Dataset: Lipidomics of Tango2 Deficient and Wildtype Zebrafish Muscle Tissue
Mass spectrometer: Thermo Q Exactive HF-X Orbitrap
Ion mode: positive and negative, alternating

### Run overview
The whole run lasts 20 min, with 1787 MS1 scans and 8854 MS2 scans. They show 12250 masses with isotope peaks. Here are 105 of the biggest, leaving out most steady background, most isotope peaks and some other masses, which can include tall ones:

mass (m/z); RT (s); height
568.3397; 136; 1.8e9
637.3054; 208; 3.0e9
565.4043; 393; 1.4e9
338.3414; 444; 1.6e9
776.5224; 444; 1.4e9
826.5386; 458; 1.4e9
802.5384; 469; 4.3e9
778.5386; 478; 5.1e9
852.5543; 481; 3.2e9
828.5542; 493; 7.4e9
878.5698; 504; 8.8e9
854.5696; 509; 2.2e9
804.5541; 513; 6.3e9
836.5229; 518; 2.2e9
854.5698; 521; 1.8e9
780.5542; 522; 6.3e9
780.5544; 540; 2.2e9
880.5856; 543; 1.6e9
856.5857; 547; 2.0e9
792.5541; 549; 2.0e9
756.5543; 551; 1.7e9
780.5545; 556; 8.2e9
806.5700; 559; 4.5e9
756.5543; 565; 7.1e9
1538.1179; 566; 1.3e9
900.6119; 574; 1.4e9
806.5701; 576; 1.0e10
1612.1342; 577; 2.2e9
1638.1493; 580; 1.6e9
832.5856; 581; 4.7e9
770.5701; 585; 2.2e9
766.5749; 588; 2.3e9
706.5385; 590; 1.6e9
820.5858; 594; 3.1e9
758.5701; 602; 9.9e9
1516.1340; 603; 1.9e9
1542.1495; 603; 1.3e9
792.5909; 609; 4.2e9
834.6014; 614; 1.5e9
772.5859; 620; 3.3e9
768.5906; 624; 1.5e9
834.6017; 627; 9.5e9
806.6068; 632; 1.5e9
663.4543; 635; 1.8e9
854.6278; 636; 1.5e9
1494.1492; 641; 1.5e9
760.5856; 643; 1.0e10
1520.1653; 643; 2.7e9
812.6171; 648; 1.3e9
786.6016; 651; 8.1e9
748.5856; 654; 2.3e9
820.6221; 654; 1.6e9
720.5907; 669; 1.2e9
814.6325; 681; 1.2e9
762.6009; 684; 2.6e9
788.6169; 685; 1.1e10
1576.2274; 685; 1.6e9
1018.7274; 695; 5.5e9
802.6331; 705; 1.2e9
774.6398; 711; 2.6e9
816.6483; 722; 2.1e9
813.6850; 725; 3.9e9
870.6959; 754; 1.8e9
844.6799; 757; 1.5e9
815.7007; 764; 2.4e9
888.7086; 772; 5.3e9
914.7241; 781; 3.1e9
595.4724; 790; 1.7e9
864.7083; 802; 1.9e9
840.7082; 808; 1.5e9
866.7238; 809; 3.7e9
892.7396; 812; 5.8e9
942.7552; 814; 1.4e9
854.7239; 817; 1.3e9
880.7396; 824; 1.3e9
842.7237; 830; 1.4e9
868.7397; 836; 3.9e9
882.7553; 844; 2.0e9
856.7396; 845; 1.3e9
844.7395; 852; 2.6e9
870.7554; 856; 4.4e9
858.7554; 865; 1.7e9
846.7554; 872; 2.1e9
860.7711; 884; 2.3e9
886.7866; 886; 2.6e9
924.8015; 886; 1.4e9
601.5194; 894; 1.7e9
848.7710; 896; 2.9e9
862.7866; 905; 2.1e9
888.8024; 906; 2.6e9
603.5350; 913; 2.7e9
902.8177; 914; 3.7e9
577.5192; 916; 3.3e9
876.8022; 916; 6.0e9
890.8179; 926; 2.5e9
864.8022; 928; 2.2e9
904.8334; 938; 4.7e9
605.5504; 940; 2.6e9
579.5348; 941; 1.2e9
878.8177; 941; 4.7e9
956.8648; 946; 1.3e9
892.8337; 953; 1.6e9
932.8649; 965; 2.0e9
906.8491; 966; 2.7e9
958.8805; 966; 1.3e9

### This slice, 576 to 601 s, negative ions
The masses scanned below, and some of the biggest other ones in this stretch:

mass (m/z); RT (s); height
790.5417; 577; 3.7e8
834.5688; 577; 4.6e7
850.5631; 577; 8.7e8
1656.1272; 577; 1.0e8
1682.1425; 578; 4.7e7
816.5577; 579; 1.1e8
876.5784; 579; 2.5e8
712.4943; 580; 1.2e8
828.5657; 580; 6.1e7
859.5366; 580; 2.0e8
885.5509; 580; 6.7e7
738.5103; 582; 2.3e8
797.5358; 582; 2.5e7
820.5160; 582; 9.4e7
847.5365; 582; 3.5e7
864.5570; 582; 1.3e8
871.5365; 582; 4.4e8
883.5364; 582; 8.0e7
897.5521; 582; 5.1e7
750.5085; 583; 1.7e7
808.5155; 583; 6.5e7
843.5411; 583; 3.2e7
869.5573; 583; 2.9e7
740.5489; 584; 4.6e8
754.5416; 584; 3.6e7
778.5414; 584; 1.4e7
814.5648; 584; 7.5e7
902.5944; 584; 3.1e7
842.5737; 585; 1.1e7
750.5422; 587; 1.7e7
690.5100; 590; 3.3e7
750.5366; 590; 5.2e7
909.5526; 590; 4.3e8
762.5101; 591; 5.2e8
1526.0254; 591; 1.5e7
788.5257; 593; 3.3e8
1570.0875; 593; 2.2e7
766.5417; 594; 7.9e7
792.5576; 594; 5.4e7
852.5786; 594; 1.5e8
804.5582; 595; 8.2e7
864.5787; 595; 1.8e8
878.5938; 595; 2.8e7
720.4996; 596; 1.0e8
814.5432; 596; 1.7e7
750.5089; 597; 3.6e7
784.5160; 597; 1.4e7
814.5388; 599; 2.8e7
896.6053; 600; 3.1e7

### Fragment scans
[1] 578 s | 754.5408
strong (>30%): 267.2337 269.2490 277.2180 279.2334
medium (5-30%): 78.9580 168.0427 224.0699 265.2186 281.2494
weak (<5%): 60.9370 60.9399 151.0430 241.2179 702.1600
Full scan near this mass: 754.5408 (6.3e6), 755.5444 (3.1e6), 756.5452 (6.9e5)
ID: C42H77NO8P-; most likely C42H78NO8P as [M-H]-. No structure assigned.
Assigned peaks: 224.0699 C7H15NO5P-; 265.2186 C17H29O2-; 267.2337 C17H31O2-; 269.2490 C17H33O2-; 277.2180 C18H29O2-; 279.2334 C18H31O2-; 281.2494 C18H33O2-

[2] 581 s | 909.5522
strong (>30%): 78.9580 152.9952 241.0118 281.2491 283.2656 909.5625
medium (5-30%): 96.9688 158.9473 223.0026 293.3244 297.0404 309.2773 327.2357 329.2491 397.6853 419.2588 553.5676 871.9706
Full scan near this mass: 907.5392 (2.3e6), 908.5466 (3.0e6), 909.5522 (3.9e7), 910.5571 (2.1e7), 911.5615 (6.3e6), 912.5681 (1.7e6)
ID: Level 3: PI 40:6 | C49H83O13P | [M-H]-. Only the total of carbons and double bonds is known.
Assigned peaks: 223.0026 C6H8O7P-; 281.2491 C18H33O2-; 283.2656 C18H35O2-; 297.0404 C9H14O9P-; 329.2491 C22H33O2-; 419.2588 C21H40O6P-; 909.5625 C49H82O13P- (precursor)

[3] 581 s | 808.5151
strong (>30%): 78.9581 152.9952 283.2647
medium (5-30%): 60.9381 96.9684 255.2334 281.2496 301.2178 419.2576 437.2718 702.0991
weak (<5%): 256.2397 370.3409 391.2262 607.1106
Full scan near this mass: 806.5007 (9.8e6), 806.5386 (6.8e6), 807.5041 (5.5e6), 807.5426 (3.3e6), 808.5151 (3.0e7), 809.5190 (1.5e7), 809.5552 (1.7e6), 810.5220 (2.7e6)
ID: Ion formula C44H75NO10P-; adduct and structure open.
Assigned peaks: 255.2334 C16H31O2-; 281.2496 C18H33O2-; 283.2647 C18H35O2-; 301.2178 C20H29O2-; 391.2262 C19H36O6P-; 419.2576 C21H40O6P-; 437.2718 C28H37O4-

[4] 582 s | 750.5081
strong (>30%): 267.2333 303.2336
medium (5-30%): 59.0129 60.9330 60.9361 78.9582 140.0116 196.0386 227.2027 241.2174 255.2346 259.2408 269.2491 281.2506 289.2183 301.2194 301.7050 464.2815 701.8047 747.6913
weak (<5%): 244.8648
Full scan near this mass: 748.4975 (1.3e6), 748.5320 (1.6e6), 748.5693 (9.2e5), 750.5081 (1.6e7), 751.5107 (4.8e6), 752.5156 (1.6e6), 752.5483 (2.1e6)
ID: Lipid: PE 17:1_20:4 (C42H74NO8P, [M-H]-).
Assigned peaks: 140.0116 C2H7NO4P-; 196.0386 C5H11NO5P-; 227.2027 C14H27O2-; 241.2174 C15H29O2-; 255.2346 C16H31O2-; 267.2333 C17H31O2-; 269.2491 C17H33O2-; 281.2506 C18H33O2-; 289.2183 C19H29O2-; 301.2194 C20H29O2-; 303.2336 C20H31O2-; 464.2815 C22H43NO7P-

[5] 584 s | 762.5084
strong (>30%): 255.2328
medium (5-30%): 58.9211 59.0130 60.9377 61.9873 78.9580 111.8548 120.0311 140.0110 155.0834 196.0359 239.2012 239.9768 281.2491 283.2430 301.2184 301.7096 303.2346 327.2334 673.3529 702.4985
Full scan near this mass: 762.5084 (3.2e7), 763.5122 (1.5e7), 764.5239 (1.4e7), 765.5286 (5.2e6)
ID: Lipid: PE 38:6 (C43H74NO8P, [M-H]-).
Assigned peaks: 120.0311 C3H6NO4-; 281.2491 C18H33O2-; 301.2184 C20H29O2-; 303.2346 C20H31O2-; 327.2334 C22H31O2-

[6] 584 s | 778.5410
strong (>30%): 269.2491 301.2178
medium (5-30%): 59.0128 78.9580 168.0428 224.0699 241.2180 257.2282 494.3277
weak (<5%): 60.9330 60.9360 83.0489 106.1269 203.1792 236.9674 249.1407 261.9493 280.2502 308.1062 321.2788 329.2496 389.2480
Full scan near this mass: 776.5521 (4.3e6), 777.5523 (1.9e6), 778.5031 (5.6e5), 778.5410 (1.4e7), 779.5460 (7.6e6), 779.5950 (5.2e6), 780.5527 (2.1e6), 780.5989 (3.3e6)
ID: C44H77NO8P-; most likely C44H78NO8P as [M-H]-. No structure assigned.
Assigned peaks: 168.0428 C8H8O4-•; 224.0699 C7H15NO5P-; 241.2180 C15H29O2-; 257.2282 C19H29-; 269.2491 C17H33O2-; 301.2178 C20H29O2-; 329.2496 C22H33O2-; 389.2480 C20H38O5P-; 494.3277 C24H49NO7P-

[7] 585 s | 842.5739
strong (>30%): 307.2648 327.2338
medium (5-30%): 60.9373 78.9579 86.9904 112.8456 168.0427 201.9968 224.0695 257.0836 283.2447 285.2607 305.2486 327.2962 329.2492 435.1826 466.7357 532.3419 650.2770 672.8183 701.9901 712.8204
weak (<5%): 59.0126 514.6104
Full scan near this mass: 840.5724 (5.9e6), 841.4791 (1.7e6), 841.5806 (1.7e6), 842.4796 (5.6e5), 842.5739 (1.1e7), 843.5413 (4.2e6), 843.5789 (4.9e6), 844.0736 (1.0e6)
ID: Tentative composition C49H81NO8P-. Another ion of the same compound would help confirm this.
Assigned peaks: 168.0427 C8H8O4-•; 224.0695 C7H15NO5P-; 257.0836 C15H13O4-; 283.2447 C21H31-; 285.2607 C21H33-; 307.2648 C20H35O2-; 327.2338 C22H31O2-; 329.2492 C22H33O2-; 532.3419 C27H51NO7P-

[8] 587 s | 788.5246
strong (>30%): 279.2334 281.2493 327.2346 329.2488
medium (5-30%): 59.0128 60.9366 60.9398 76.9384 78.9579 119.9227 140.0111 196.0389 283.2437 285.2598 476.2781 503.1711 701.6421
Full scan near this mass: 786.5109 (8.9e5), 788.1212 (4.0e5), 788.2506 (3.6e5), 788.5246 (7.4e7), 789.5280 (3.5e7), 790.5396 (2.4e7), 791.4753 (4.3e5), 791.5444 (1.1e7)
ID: Lipid: PE 40:7 (C45H76NO8P, [M-H]-). Only the total of carbons and double bonds is known.
Assigned peaks: 196.0389 C5H11NO5P-; 279.2334 C18H31O2-; 281.2493 C18H33O2-; 283.2437 C21H31-; 285.2598 C21H33-; 327.2346 C22H31O2-

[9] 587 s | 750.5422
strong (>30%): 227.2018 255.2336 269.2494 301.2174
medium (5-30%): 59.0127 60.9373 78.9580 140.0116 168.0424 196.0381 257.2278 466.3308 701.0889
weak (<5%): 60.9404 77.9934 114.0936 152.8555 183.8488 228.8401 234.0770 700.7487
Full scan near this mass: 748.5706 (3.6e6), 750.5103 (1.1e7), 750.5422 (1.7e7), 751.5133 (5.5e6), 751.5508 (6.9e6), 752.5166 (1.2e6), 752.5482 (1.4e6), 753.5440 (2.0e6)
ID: By mass alone: 168.0424 C6H6N3O3-. Ranked ion formulas (unconfirmed): C45H72N3O6- 0.09. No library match.

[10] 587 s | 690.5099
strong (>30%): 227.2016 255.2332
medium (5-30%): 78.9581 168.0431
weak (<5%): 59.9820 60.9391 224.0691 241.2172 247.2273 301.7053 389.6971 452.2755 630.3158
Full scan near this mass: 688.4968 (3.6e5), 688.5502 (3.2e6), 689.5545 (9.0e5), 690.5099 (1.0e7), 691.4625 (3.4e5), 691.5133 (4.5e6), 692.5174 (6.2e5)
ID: Tentatively the lipid PE 32:0 (C37H74NO8P, [M-H]-).

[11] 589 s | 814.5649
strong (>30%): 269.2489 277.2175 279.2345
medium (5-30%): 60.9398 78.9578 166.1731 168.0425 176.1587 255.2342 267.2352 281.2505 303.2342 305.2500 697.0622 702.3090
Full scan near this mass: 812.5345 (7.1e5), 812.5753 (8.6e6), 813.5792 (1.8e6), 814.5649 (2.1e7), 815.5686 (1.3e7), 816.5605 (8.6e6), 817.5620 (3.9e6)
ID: Tentative composition C44H81NO10P-.

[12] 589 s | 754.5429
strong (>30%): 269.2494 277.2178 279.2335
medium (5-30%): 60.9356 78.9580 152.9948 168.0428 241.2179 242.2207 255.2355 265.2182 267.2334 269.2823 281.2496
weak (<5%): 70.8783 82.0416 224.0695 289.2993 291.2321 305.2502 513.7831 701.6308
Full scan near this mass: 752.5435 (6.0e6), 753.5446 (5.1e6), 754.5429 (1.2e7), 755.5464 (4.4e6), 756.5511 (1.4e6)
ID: C42H77NO8P-; most likely C42H78NO8P as [M-H]-. No structure assigned.
Assigned peaks: 224.0695 C7H15NO5P-; 241.2179 C15H29O2-; 265.2182 C17H29O2-; 267.2334 C17H31O2-; 269.2494 C17H33O2-; 277.2178 C18H29O2-; 279.2335 C18H31O2-; 281.2496 C18H33O2-; 305.2502 C20H33O2-

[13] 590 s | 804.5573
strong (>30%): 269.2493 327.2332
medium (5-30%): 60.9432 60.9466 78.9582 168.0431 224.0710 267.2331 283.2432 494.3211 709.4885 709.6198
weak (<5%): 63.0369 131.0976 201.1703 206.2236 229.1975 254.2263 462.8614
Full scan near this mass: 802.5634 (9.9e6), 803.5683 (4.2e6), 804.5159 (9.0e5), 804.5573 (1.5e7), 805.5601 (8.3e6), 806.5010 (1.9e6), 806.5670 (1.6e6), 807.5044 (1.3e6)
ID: C46H79NO8P-; most likely C46H80NO8P as [M-H]-. No structure assigned. Class: Glycerophospholipids.
Assigned peaks: 168.0431 C4H11NO4P-; 224.0710 C7H15NO5P-; 229.1975 C17H25-; 269.2493 C17H33O2-

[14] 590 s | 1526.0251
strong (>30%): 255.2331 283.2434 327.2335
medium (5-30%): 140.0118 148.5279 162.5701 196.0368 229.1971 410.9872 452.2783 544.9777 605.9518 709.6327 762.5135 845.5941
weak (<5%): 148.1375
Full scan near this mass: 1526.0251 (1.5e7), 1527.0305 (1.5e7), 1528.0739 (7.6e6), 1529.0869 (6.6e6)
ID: Comes out with scan 5, and together they fit one molecule, C43H74NO8P, as [M-H]- there and [2M-H]- here. [2M-H]- of PE 38:6, C43H74NO8P. Another ion of the same compound would help confirm this.
Assigned peaks: 140.0118 C2H7NO4P-; 229.1971 C17H25-; 255.2331 C16H31O2-; 283.2434 C21H31-; 327.2335 C22H31O2-

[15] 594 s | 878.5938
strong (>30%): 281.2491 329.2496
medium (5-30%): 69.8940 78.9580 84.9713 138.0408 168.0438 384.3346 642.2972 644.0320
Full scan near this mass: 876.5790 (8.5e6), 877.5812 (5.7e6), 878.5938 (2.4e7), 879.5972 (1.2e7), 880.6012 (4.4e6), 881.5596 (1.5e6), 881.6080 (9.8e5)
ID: C49H85NO10P-; most likely C48H84NO8P as [M+HCOO]-. No structure assigned.
Assigned peaks: 138.0408 C3H8NO5-; 168.0438 C4H11NO4P-; 281.2491 C18H33O2-; 329.2496 C22H33O2-

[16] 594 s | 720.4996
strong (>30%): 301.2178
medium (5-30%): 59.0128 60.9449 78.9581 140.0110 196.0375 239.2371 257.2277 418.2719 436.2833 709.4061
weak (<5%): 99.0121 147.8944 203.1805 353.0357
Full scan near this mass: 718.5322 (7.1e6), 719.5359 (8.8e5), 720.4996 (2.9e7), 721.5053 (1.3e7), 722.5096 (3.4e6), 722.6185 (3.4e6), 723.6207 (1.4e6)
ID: Formula: undetermined. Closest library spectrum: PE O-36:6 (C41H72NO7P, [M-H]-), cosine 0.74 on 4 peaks; too weak to name it.

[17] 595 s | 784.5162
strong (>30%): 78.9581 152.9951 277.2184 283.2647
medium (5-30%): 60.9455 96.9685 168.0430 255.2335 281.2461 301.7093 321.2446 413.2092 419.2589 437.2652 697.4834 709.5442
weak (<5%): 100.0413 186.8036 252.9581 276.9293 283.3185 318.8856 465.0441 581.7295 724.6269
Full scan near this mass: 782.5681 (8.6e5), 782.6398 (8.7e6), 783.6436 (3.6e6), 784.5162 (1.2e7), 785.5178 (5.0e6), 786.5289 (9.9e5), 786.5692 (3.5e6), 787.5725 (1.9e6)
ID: PS 18:0_18:3, C42H76NO10P, [M-H]-; phosphatidylserine by its class-specific fragments.
Assigned peaks: 168.0430 C4H11NO4P-; 255.2335 C16H31O2-; 277.2184 C18H29O2-; 283.2647 C18H35O2-; 321.2446 C20H33O3-; 419.2589 C21H40O6P-; 697.4834 C39H70O8P- (loss of C3H5NO2)

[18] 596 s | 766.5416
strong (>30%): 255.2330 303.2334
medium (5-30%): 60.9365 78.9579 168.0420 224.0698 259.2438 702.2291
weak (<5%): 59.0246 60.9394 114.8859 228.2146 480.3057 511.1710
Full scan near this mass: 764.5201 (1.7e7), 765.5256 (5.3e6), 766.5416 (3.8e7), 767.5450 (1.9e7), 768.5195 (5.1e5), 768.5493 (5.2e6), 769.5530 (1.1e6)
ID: C43H77NO8P-; most likely C43H78NO8P as [M-H]-. No structure assigned.
Ranked candidates for C43H78NO8P [M-H]-: CCCCCC=CCC=CCC=CCC=CCCCC(=O)OC(COC(=O)CCCCCCCCCCCCCCC)COP(=O)(O)OCCN(C)C, p=17%; CCC=CCC=CCC=CCC=CCCCCCCC(=O)OCC(COP(=O)(O)OCCN(C)C)OC(=O)CCCCCCCCCCCCCCC, p=6%; not listed, p=77%
Assigned peaks: 224.0698 C7H15NO5P-; 259.2438 C19H31-; 303.2334 C20H31O2-

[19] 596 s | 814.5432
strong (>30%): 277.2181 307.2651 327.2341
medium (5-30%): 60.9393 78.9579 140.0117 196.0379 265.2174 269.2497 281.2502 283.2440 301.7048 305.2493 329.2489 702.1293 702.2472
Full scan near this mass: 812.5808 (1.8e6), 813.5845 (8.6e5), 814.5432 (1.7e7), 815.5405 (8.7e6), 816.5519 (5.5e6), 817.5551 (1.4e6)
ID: Fragments are those of a phosphatidylethanolamine. Mass fits PE 42:8, C47H78NO8P, as [M-H]-.
Assigned peaks: 140.0117 C2H7NO4P-; 196.0379 C9H8O5-•; 269.2497 C17H33O2-; 277.2181 C18H29O2-; 281.2502 C18H33O2-; 283.2440 C21H31-; 305.2493 C20H33O2-; 307.2651 C20H35O2-; 327.2341 C22H31O2-; 329.2489 C22H33O2-

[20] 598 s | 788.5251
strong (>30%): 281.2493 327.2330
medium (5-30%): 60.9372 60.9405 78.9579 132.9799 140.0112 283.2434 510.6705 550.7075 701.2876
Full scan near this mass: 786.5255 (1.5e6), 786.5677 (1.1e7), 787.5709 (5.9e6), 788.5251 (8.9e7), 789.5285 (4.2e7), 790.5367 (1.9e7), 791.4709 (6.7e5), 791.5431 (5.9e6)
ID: Appears at about the same time as scan 18, and together they fit one molecule, C43H78NO8P, as [M-H]- there and [M+Na-2H]- here. Without that clue: [M-H]- of PE 18:1_22:6, C45H76NO8P (rule-based lipid annotation).
Assigned peaks: 140.0112 C6H4O4-•; 281.2493 C18H33O2-; 283.2434 C21H31-; 327.2330 C15H36O5P-

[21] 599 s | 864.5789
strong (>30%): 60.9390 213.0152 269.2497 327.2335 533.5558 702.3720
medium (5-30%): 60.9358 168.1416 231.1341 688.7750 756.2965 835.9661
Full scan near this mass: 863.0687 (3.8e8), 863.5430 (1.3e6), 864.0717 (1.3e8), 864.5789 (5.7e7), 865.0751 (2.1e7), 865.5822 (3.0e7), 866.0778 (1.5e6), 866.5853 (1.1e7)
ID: Tentative composition C48H83NO10P-. This scan alone may not settle the call. The spectrum may be mixed.

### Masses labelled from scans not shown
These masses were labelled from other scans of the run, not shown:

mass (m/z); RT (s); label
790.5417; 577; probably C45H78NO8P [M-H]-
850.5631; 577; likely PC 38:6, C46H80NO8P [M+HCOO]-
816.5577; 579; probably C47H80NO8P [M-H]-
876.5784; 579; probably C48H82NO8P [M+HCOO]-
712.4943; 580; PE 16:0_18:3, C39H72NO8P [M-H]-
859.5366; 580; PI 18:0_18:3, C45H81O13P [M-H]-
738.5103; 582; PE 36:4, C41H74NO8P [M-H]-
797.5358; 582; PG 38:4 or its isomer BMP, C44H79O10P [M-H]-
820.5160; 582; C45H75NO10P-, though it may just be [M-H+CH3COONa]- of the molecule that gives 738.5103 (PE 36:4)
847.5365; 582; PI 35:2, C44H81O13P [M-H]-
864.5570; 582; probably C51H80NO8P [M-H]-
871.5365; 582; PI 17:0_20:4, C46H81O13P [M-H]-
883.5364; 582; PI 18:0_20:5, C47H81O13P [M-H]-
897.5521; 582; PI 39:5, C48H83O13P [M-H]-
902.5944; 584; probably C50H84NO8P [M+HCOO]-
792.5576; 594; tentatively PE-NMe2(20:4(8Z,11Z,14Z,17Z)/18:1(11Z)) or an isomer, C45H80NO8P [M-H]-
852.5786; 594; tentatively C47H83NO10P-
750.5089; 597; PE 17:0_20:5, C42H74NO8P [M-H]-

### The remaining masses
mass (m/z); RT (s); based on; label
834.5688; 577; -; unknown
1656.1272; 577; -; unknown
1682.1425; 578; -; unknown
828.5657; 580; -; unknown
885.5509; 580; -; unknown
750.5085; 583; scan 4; PE 17:1_20:4, C42H74NO8P [M-H]-
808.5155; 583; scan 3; C44H75NO10P-
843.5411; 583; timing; probably [M+HCOO]- of the molecule that gives 797.5358 (PG 38:4 or its isomer BMP)
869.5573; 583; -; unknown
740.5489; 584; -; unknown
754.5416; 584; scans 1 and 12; probably C42H78NO8P [M-H]-
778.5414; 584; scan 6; probably C44H78NO8P [M-H]-
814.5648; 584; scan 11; tentatively C44H81NO10P-
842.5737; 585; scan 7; tentatively C49H81NO8P-
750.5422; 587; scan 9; unknown
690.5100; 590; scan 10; tentatively PE 32:0, C37H74NO8P [M-H]-
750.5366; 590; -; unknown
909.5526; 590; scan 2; PI 40:6, C49H83O13P [M-H]-
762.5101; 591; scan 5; PE 38:6, C43H74NO8P [M-H]-
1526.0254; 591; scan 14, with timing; probably [2M-H]- of the molecule that gives 762.5101 (PE 38:6)
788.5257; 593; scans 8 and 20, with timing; PE 40:7, C45H76NO8P [M-H]-, though it may just be [M+Na-2H]- of the molecule that gives 766.5417 (C43H78NO8P)
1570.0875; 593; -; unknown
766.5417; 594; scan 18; probably C43H78NO8P [M-H]-
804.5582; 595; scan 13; probably C46H80NO8P [M-H]-
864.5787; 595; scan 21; tentatively C48H83NO10P- (the spectrum may be mixed)
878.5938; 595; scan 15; probably C48H84NO8P [M+HCOO]-
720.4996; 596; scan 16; unknown
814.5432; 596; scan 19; PE 42:8, C47H78NO8P [M-H]-
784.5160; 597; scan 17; PS 18:0_18:3, C42H76NO10P [M-H]-
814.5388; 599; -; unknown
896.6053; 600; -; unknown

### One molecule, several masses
- At 582 s, 2 masses probably come from one molecule, PG 38:4 or its isomer BMP (C44H79O10P): 797.5358 [M-H]- and 843.5411 [M+HCOO]-.
- At 591 s, 2 masses probably come from one molecule, PE 38:6 (C43H74NO8P): 762.5101 [M-H]- and 1526.0254 [2M-H]-.